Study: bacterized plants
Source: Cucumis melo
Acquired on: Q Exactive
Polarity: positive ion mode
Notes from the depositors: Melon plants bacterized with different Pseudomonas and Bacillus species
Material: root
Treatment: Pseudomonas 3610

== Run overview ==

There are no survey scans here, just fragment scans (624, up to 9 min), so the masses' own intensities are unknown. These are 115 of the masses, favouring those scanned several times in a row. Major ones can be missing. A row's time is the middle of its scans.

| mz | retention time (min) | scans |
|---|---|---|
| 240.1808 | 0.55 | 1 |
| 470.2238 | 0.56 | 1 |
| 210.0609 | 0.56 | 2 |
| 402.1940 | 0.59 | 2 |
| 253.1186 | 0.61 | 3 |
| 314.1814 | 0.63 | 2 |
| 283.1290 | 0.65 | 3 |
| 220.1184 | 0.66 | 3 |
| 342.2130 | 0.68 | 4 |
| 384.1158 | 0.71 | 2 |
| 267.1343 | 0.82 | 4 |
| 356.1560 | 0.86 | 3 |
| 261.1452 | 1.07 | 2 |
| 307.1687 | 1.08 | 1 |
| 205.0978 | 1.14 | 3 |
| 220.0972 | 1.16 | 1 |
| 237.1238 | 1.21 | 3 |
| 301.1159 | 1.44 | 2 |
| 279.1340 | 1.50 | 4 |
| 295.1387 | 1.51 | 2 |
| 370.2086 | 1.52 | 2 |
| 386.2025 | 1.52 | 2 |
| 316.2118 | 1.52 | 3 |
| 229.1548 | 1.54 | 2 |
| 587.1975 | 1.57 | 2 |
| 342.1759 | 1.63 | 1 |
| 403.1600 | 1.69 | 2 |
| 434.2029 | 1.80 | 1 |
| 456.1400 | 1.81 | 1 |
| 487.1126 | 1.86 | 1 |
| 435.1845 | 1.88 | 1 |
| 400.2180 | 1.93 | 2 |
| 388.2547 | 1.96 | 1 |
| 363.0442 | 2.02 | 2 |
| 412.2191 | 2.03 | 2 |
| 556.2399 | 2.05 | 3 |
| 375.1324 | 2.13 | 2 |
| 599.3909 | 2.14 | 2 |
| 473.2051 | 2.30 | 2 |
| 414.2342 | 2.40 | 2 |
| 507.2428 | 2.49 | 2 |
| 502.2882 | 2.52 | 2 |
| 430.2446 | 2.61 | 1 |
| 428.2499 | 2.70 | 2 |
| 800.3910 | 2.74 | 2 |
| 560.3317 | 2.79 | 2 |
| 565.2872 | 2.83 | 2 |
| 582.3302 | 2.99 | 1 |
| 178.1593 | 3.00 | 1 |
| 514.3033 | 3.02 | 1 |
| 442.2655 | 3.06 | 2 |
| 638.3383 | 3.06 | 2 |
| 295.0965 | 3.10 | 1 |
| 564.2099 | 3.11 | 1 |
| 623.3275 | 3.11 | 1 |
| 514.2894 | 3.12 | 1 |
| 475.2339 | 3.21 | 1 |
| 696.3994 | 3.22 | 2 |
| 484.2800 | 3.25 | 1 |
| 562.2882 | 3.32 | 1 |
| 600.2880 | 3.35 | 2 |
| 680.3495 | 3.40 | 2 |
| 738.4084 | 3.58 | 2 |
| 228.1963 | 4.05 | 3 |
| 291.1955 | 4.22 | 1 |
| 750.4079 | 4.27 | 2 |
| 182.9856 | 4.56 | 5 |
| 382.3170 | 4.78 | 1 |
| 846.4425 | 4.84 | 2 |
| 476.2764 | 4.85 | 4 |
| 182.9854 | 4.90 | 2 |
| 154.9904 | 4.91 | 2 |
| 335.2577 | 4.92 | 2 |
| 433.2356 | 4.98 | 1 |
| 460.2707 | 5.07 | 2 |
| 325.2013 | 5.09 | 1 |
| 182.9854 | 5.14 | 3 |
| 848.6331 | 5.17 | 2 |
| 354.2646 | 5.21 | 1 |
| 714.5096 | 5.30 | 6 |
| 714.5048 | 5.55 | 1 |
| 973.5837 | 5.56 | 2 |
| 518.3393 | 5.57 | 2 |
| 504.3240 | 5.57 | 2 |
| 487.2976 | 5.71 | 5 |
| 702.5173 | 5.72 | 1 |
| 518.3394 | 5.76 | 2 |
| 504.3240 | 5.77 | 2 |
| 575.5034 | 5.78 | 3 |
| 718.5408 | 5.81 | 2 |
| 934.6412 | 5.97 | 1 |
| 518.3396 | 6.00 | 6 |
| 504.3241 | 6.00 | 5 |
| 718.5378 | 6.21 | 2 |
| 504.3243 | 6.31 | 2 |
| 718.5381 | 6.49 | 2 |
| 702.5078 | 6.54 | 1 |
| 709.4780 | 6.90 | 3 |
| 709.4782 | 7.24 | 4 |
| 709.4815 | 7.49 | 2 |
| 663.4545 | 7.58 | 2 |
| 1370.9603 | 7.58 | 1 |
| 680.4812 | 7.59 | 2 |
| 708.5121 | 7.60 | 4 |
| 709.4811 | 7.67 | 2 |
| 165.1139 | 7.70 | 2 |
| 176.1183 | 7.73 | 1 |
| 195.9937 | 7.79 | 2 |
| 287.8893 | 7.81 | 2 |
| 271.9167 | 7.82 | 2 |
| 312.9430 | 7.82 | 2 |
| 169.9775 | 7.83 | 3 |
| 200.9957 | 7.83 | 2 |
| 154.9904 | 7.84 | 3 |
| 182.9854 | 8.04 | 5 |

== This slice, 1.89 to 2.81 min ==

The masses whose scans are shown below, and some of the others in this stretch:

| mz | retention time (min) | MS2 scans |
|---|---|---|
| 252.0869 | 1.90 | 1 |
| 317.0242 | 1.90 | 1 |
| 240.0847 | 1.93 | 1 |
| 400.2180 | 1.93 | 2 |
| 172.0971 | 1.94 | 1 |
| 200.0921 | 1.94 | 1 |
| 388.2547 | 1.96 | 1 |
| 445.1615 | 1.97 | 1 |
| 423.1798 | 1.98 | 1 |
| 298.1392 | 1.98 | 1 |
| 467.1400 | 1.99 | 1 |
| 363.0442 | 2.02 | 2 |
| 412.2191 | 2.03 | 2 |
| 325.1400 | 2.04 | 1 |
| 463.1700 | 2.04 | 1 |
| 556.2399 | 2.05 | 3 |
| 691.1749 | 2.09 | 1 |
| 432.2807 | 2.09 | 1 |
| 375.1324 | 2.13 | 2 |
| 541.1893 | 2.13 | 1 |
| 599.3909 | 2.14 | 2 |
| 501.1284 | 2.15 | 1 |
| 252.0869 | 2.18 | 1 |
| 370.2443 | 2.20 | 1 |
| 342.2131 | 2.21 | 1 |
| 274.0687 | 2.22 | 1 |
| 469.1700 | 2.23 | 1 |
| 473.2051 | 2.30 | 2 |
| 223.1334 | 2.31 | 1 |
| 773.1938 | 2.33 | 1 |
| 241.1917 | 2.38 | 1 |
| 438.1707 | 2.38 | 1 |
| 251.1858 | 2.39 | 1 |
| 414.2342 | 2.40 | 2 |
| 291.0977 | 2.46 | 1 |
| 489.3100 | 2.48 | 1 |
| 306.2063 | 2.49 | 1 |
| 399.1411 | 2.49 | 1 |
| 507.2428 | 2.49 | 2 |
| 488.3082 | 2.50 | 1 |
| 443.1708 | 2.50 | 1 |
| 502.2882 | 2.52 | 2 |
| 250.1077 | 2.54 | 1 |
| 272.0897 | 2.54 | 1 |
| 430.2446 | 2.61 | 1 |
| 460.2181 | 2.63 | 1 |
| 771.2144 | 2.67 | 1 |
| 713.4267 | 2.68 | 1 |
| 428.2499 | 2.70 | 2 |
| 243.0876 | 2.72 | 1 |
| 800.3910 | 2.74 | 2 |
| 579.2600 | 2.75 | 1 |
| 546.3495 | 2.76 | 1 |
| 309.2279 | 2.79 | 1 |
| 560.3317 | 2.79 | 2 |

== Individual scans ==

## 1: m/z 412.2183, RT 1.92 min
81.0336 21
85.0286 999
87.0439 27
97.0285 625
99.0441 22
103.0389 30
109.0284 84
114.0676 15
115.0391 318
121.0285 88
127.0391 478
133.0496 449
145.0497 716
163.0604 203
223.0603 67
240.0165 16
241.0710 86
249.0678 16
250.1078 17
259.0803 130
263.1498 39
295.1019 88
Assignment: [M+NH4]+ of C17H30O10; probably 3-Hexenylvicianoside, CCC=CCCOC1OC(COC2OCC(O)C(O)C2O)C(O)C(O)C1O or a near isomer. Confidence 0.74. Class: Fatty Acyls.
Structure candidates for C17H30O10 [M+NH4]+, most likely first: 3-Hexenylvicianoside, CCC=CCCOC1OC(COC2OCC(O)C(O)C2O)C(O)C(O)C1O, p=40%; CCC=CCCOC1OC(COC2OC(CO)C(O)C2O)C(O)C(O)C1O, p=9%; CCC=CCCOC1OC(COC2OCC(O)(CO)C2O)C(O)C(O)C1O, p=4%; not listed, p=47%
Fragment ions: m/z 295.1019 C11H19O9+ (loss of C6H15NO); m/z 223.0603 C11H11O5+; m/z 163.0604 C6H11O5+; m/z 145.0497 C6H9O4+; m/z 133.0496 C5H9O4+; m/z 127.0391 C6H7O3+; m/z 121.0285 C7H5O2+; m/z 115.0391 C5H7O3+; m/z 109.0284 C6H5O2+; m/z 97.0285 C5H5O2+; m/z 85.0286 C4H5O2+

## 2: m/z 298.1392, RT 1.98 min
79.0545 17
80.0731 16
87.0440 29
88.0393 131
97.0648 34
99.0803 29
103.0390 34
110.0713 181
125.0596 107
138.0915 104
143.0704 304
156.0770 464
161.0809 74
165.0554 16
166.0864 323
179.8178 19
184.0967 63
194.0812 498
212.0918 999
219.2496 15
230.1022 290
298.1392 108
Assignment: Ranked ion formulas (unconfirmed): C13H20N3O5+, score 0.09. Low-mass fragments fit 156.0770 C6H10N3O2+, 143.0704 C7H11O3+, 138.0915 C8H12NO+, 110.0713 C5H8N3+, 88.0393 C3H6NO2+. Possible markers: 110.0713 (histidine immonium).

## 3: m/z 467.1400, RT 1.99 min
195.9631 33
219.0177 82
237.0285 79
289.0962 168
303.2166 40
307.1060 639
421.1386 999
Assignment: Reads as metal adduct ion. Confidence 0.72.

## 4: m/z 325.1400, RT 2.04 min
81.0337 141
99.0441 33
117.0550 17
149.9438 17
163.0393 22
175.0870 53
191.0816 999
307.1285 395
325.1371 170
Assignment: [M+H]+ of C15H20N2O6, probably Quinoxalinedione + 2Methyl +, Cc1cc2[nH]c(=O)c(=O)n(CC(O)C(O)C(O)CO)c2cc1C. Confidence 0.84.
Structure candidates for C15H20N2O6 [M+H]+, most likely first: Quinoxalinedione + 2Methyl +, Cc1cc2[nH]c(=O)c(=O)n(CC(O)C(O)C(O)CO)c2cc1C, p=84%; not listed, p=16%
Fragment ions: m/z 325.1371 C15H21N2O6+ (precursor); m/z 307.1285 C15H19N2O5+ (loss of H2O); m/z 191.0816 C10H11N2O2+ (loss of C5H10O4); m/z 175.0870 C10H11N2O+ (loss of C5H10O5); m/z 81.0337 C5H5O+

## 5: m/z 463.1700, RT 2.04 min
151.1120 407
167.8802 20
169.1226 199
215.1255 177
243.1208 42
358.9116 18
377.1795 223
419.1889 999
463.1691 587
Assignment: Ranked ion formulas (unconfirmed): C18H33NaO10P+, score 0.08. Low-mass fragments fit 169.1226 C10H17O2+, 151.1120 C10H15O+.

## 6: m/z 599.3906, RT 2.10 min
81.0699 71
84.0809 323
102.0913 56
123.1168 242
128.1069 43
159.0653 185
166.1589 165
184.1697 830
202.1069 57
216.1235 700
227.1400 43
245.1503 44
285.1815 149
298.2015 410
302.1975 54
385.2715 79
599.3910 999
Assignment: Best ion formula, uncertain: C31H55N2O9+. Confidence 0.67.
Fragment ions: m/z 599.3910 C31H55N2O9+ (precursor); m/z 385.2715 C20H37N2O5+; m/z 302.1975 C15H28NO5+; m/z 298.2015 C16H28NO4+; m/z 285.1815 C14H25N2O4+; m/z 245.1503 C11H21N2O4+; m/z 227.1400 C11H19N2O3+; m/z 216.1235 C10H18NO4+; m/z 202.1069 C9H16NO4+; m/z 184.1697 C11H22NO+; m/z 166.1589 C11H20N+; m/z 159.0653 C7H11O4+; m/z 128.1069 C7H14NO+; m/z 123.1168 C9H15+; m/z 102.0913 C5H12NO+; m/z 84.0809 C5H10N+; m/z 81.0699 C6H9+

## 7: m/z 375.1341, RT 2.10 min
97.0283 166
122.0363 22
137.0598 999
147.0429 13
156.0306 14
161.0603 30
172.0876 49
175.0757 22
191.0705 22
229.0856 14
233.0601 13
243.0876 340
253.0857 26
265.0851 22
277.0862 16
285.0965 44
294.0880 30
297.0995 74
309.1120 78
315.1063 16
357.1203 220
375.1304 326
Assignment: Ranked ion formulas (unconfirmed): C14H23N4O6S+, score 0.12.

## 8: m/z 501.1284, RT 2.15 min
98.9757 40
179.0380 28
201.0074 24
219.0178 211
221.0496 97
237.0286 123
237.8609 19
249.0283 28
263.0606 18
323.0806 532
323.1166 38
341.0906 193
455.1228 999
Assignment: Ranked ion formulas (unconfirmed): C18H31O12P2+, score 0.19. Losses from the precursor: CH2O2 to 455.1228.

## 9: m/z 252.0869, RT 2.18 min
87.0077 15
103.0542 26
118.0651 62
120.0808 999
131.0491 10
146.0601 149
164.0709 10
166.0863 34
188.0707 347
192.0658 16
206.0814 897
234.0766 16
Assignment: [M+H]+ of C12H13NO5, probably n-carboxyacetyl-d-phenylalanine, O=C(O)CC(=O)NC(Cc1ccccc1)C(=O)O. Confidence 0.75.
Structure candidates for C12H13NO5 [M+H]+, most likely first: n-carboxyacetyl-d-phenylalanine, O=C(O)CC(=O)NC(Cc1ccccc1)C(=O)O, p=75%; not listed, p=25%
Fragment ions: m/z 206.0814 C11H12NO3+ (loss of CH2O2); m/z 188.0707 C11H10NO2+ (loss of CH2O2 + H2O); m/z 146.0601 C9H8NO+ (loss of C3H6O4); m/z 120.0808 C8H10N+ phenylalanine immonium; m/z 118.0651 C8H8N+ (loss of C4H6O5)

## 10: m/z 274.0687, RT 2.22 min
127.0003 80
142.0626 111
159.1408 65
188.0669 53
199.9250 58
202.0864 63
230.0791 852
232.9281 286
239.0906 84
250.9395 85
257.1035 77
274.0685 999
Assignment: Comes out with scan 9, and the two masses fit one molecule, C12H13NO5, as [M+H]+ there and [M+Na]+ here. [M+Na]+ of C12H13NO5; best candidate, uncertain: n-carboxyacetyl-d-phenylalanine, O=C(O)CC(=O)NC(Cc1ccccc1)C(=O)O. Confidence 0.66. Class: Carboxylic acids and derivatives.
Structure candidates for C12H13NO5 [M+Na]+, most likely first: n-carboxyacetyl-d-phenylalanine, O=C(O)CC(=O)NC(Cc1ccccc1)C(=O)O, p=66%; not listed, p=34%
Fragment ions: m/z 274.0685 C12H13NNaO5+ (precursor); m/z 230.0791 C11H13NNaO3+ (loss of CO2); m/z 142.0626 C8H9NNa+ (loss of C4H4O5); m/z 127.0003 C3H4NaO4+ (loss of C9H9NO)

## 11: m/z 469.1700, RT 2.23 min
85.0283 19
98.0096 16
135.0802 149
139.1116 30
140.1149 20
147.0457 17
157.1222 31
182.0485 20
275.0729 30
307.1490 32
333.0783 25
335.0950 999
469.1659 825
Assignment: Ranked ion formulas (unconfirmed): C27H25N4O2S+, score 0.09.

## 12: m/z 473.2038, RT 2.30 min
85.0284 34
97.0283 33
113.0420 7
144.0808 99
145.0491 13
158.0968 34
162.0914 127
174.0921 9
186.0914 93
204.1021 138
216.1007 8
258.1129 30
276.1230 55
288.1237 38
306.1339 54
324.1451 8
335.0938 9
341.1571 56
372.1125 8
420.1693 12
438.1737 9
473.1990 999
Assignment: Ranked ion formulas (unconfirmed): C23H29N4O7+, score 0.15. Low-mass fragments fit 158.0968 C11H12N+, 144.0808 C10H10N+, 85.0284 C4H5O2+.

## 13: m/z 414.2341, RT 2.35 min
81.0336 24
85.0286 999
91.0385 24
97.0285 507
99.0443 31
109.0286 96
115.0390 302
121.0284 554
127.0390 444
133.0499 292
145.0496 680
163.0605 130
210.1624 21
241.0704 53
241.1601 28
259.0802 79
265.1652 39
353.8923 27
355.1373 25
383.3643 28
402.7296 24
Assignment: Tentatively hexyl 6-O-pentopyranosylhexopyranoside, CCCCCCOC1OC(COC2OCC(O)C(O)C2O)C(O)C(O)C1O or a related isomer (C17H32O10, [M+NH4]+). Confidence 0.53.
Structure candidates for C17H32O10 [M+NH4]+, most likely first: hexyl 6-O-pentopyranosylhexopyranoside, CCCCCCOC1OC(COC2OCC(O)C(O)C2O)C(O)C(O)C1O, p=42%; 1-Hexanol arabinosylglucoside, CCCCCCOC1OC(COC2OC(CO)C(O)C2O)C(O)C(O)C1O, p=9%; not listed, p=49%
Fragment ions: m/z 163.0605 C6H11O5+; m/z 145.0496 C6H9O4+; m/z 133.0499 C5H9O4+; m/z 127.0390 C6H7O3+; m/z 121.0284 C7H5O2+; m/z 115.0390 C5H7O3+; m/z 109.0286 C6H5O2+; m/z 97.0285 C5H5O2+; m/z 85.0286 C4H5O2+

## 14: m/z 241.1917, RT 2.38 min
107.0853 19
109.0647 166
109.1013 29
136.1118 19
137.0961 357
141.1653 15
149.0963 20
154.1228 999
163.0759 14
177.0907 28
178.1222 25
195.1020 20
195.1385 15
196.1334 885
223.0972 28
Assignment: C13H25N2O2+; most likely C13H24N2O2 as [M+H]+. No structure assigned. Confidence 0.83.
Fragment ions: m/z 196.1334 C11H18NO2+ (loss of C2H7N); m/z 154.1228 C9H16NO+ (loss of C4H9NO); m/z 137.0961 C9H13O+ (loss of C4H12N2O); m/z 109.0647 C7H9O+ (loss of C6H16N2O)

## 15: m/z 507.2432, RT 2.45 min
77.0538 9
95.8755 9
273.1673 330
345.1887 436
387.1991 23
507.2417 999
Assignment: C21H40NaO12+; most likely C21H40O12 as [M+Na]+. No structure assigned. This ion alone may not settle the call. Confidence 0.79.
Fragment ions: m/z 507.2417 C21H40NaO12+ (precursor); m/z 387.1991 C17H32NaO8+ (loss of C4H8O4); m/z 345.1887 C15H30NaO7+ (loss of C6H10O5); m/z 273.1673 C12H26NaO5+

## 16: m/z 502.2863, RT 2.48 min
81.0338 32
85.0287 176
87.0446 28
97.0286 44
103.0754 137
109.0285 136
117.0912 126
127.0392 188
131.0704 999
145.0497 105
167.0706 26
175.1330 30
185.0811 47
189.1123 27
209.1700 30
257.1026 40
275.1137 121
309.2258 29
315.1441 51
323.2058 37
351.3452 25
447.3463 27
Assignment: Elutes with scan 15, and together they fit one molecule, C21H40O12, as [M+Na]+ there and [M+NH4]+ here. So this ion is probably C21H44NO12+.
Fragment ions: m/z 275.1137 C12H19O7+; m/z 185.0811 C9H13O4+; m/z 145.0497 C6H9O4+; m/z 131.0704 C6H11O3+; m/z 127.0392 C6H7O3+; m/z 117.0912 C6H13O2+; m/z 109.0285 C6H5O2+; m/z 103.0754 C5H11O2+; m/z 97.0286 C5H5O2+; m/z 85.0287 C4H5O2+

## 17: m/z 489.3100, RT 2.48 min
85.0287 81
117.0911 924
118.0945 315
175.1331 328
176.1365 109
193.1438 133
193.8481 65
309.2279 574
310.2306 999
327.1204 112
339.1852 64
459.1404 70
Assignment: C21H46NO11+; most likely C21H42O11 as [M+NH4]+. No structure assigned. What was isolated is the M+1 isotope of that ion. Confidence 0.75.

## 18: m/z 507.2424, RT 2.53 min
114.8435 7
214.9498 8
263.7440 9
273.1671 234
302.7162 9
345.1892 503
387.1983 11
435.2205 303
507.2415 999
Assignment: C21H40NaO12+; most likely C21H40O12 as [M+Na]+. No structure assigned. This ion alone may not settle the call. Confidence 0.81.
Fragment ions: m/z 507.2415 C21H40NaO12+ (precursor); m/z 435.2205 C18H36NaO10+ (loss of C3H4O2); m/z 345.1892 C15H30NaO7+ (loss of C6H10O5); m/z 273.1671 C12H26NaO5+

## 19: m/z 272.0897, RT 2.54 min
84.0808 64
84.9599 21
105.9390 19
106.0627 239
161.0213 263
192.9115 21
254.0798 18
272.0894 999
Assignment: C13H15NNaO4+; most likely C13H15NO4 as [M+Na]+. No structure assigned. Confidence 0.78.
Structure candidates for C13H15NO4 [M+Na]+, most likely first: 1-(3-hydroxybenzoyl)piperidine-2-carboxylic acid, O=C(O)C1CCCCN1C(=O)c1cccc(O)c1, p=17%; not listed, p=83%
Fragment ions: m/z 272.0894 C13H15NNaO4+ (precursor); m/z 254.0798 C13H13NNaO3+ (loss of H2O); m/z 161.0213 C7H6NaO3+ (loss of C6H9NO); m/z 106.0627 C5H9NNa+ (loss of C8H6O4); m/z 84.0808 C5H10N+ (loss of C8H5NaO4)

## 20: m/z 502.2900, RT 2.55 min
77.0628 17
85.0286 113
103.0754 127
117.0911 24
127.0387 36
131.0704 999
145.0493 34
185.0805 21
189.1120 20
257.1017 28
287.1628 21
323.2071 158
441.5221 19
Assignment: Elutes with scan 15, and the two masses fit one molecule, C21H40O12, as [M+Na]+ there and [M+NH4]+ here. The ion is then C21H44NO12+.
Fragment ions: m/z 323.2071 C15H31O7+ (loss of C6H13NO5); m/z 131.0704 C6H11O3+; m/z 103.0754 C5H11O2+; m/z 85.0286 C4H5O2+

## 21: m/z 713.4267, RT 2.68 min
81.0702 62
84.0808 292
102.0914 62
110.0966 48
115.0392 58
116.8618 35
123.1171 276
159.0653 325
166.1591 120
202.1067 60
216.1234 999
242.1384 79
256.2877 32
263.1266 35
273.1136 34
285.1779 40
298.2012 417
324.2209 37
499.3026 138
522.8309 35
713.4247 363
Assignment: Best ion formula, uncertain: C36H61N2O12+. Confidence 0.67.
Fragment ions: m/z 713.4247 C36H61N2O12+ (precursor); m/z 499.3026 C25H43N2O8+; m/z 298.2012 C16H28NO4+; m/z 242.1384 C12H20NO4+; m/z 216.1234 C10H18NO4+; m/z 202.1067 C9H16NO4+; m/z 166.1591 C11H20N+; m/z 159.0653 C7H11O4+; m/z 123.1171 C9H15+; m/z 115.0392 C5H7O3+; m/z 110.0966 C7H12N+; m/z 102.0914 C5H12NO+; m/z 84.0808 C5H10N+; m/z 81.0702 C6H9+

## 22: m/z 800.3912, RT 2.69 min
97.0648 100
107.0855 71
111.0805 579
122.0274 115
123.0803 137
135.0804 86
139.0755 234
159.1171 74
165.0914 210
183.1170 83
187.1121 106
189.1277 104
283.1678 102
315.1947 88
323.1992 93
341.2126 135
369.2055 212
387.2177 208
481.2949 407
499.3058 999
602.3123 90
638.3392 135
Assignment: C39H62NO14S+; most likely C39H61NO14S as [M+H]+. No structure assigned. Confidence 0.76. Class: Steroids and steroid derivatives.
Structure candidates for C39H61NO14S [M+H]+, most likely first: CC1(C)C(=O)C(OC2OC(CO)C(O)C(O)C2O)CC2C1=CCC1C2(C)C(=O)CC2(C)C(C(C)(O)C(=O)CC(SCC(N)C(=O)O)C(C)(C)O)C(O)CC12C (in silico), p=14%; not listed, p=86%
Fragment ions: m/z 499.3058 C30H43O6+; m/z 481.2949 C30H41O5+; m/z 387.2177 C23H31O5+; m/z 369.2055 C23H29O4+; m/z 341.2126 C22H29O3+; m/z 315.1947 C20H27O3+; m/z 189.1277 C13H17O+; m/z 187.1121 C13H15O+; m/z 183.1170 C14H15+; m/z 165.0914 C10H13O2+; m/z 159.1171 C12H15+; m/z 139.0755 C8H11O2+; m/z 135.0804 C9H11O+; m/z 123.0803 C8H11O+; m/z 122.0274 C3H8NO2S+; m/z 111.0805 C7H11O+; m/z 107.0855 C8H11+; m/z 97.0648 C6H9O+

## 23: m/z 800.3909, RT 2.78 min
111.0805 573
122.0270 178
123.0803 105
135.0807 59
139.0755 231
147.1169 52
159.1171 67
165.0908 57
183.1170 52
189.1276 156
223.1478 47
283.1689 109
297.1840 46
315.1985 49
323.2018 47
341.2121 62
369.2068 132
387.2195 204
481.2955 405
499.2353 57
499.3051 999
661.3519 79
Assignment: C39H62NO14S+; most likely C39H61NO14S as [M+H]+. No structure assigned. Confidence 0.75.
Structure candidates for C39H61NO14S [M+H]+, most likely first: CC1(C)C(=O)C(OC2OC(CO)C(O)C(O)C2O)CC2C1=CCC1C2(C)C(=O)CC2(C)C(C(C)(O)C(=O)CC(SCC(N)C(=O)O)C(C)(C)O)C(O)CC12C (in silico), p=14%; not listed, p=86%
Fragment ions: m/z 499.3051 C30H43O6+; m/z 481.2955 C30H41O5+; m/z 387.2195 C20H35O5S+; m/z 369.2068 C23H29O4+; m/z 341.2121 C22H29O3+; m/z 323.2018 C22H27O2+; m/z 315.1985 C17H31O3S+; m/z 297.1840 C20H25O2+; m/z 283.1689 C19H23O2+; m/z 223.1478 C17H19+; m/z 189.1276 C13H17O+; m/z 183.1170 C14H15+; m/z 165.0908 C10H13O2+; m/z 159.1171 C12H15+; m/z 147.1169 C11H15+; m/z 139.0755 C8H11O2+; m/z 135.0807 C9H11O+; m/z 123.0803 C8H11O+; m/z 122.0270 C3H8NO2S+; m/z 111.0805 C7H11O+

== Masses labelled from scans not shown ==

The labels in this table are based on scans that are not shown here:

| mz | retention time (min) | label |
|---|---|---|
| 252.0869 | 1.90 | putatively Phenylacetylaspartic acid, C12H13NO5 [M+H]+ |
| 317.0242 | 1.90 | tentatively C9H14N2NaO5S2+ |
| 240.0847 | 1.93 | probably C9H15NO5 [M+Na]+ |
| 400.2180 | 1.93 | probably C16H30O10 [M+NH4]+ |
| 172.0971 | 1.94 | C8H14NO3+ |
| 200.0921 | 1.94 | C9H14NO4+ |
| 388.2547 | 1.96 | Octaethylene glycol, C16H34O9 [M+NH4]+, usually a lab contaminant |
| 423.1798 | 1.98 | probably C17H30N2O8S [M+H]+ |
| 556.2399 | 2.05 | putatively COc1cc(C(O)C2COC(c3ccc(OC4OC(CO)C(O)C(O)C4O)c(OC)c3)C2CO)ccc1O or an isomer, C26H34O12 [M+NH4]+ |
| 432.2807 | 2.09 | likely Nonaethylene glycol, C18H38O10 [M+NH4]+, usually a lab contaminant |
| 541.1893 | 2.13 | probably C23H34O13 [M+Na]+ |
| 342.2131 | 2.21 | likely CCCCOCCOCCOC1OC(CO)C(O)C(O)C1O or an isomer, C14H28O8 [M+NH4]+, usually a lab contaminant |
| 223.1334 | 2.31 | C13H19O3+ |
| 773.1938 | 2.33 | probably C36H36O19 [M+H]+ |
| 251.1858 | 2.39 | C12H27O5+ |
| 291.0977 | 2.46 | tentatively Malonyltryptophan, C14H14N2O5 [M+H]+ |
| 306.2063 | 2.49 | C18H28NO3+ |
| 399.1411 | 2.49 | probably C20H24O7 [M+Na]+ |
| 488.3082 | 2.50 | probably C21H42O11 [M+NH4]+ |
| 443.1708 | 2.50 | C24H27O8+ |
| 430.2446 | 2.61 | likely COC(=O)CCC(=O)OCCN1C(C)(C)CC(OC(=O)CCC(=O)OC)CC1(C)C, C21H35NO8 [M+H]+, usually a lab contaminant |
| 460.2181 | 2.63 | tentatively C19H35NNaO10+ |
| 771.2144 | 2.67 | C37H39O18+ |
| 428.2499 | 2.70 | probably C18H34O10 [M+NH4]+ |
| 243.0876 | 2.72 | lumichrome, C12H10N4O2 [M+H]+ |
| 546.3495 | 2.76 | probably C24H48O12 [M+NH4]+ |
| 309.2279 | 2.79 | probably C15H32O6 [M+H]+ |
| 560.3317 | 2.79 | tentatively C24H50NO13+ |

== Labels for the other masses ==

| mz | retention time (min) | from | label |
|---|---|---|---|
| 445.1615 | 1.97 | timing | probably [M+Na]+ of the molecule that gives 423.1798 (C17H30N2O8S) |
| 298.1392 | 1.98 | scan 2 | unassigned |
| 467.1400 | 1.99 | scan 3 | probably a metal adduct ion |
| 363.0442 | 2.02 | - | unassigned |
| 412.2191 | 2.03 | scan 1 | likely 3-Hexenylvicianoside or an isomer, C17H30O10 [M+NH4]+ |
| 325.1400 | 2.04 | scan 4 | likely Quinoxalinedione + 2Methyl +, C15H20N2O6 [M+H]+ |
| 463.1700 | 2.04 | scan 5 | unassigned |
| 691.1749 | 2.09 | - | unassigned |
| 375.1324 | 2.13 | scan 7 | unassigned |
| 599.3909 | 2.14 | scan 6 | tentatively C31H55N2O9+ |
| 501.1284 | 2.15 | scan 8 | unassigned |
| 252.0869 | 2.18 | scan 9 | likely n-carboxyacetyl-d-phenylalanine, C12H13NO5 [M+H]+ |
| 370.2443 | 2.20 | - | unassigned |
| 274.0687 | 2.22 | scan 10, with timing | probably [M+Na]+ of the molecule that gives 252.0869 (likely n-carboxyacetyl-d-phenylalanine) |
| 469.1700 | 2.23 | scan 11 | unassigned |
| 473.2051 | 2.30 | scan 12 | unassigned |
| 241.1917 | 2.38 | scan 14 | probably C13H24N2O2 [M+H]+ |
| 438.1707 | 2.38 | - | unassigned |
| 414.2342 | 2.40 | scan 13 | tentatively hexyl 6-O-pentopyranosylhexopyranoside or an isomer, C17H32O10 [M+NH4]+ |
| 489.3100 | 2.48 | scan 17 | perhaps an isotope peak of C21H46NO11+ |
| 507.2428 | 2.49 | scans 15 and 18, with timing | probably [M+Na]+ of the molecule that gives 502.2882 (C21H40O12) |
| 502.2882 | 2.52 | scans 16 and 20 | probably C21H40O12 [M+NH4]+ |
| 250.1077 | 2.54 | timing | probably [M+H]+ of the molecule that gives 272.0897 (C13H15NO4) |
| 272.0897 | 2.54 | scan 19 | probably C13H15NO4 [M+Na]+ |
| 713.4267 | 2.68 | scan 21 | tentatively C36H61N2O12+ |
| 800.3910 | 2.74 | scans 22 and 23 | probably C39H61NO14S [M+H]+ |
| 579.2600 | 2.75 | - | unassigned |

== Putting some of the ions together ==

- At 1.98 min, 2 masses probably come from one molecule, C17H30N2O8S: 423.1798 [M+H]+ and 445.1615 [M+Na]+.
- At 2.18 min, 2 masses probably come from one molecule, likely n-carboxyacetyl-d-phenylalanine (C12H13NO5): 252.0869 [M+H]+ and 274.0687 [M+Na]+.
- At 2.52 min, 2 masses probably come from one molecule, C21H40O12: 502.2882 [M+NH4]+ and 507.2428 [M+Na]+.
- At 2.54 min, 2 masses probably come from one molecule, C13H15NO4: 272.0897 [M+Na]+ and 250.1077 [M+H]+.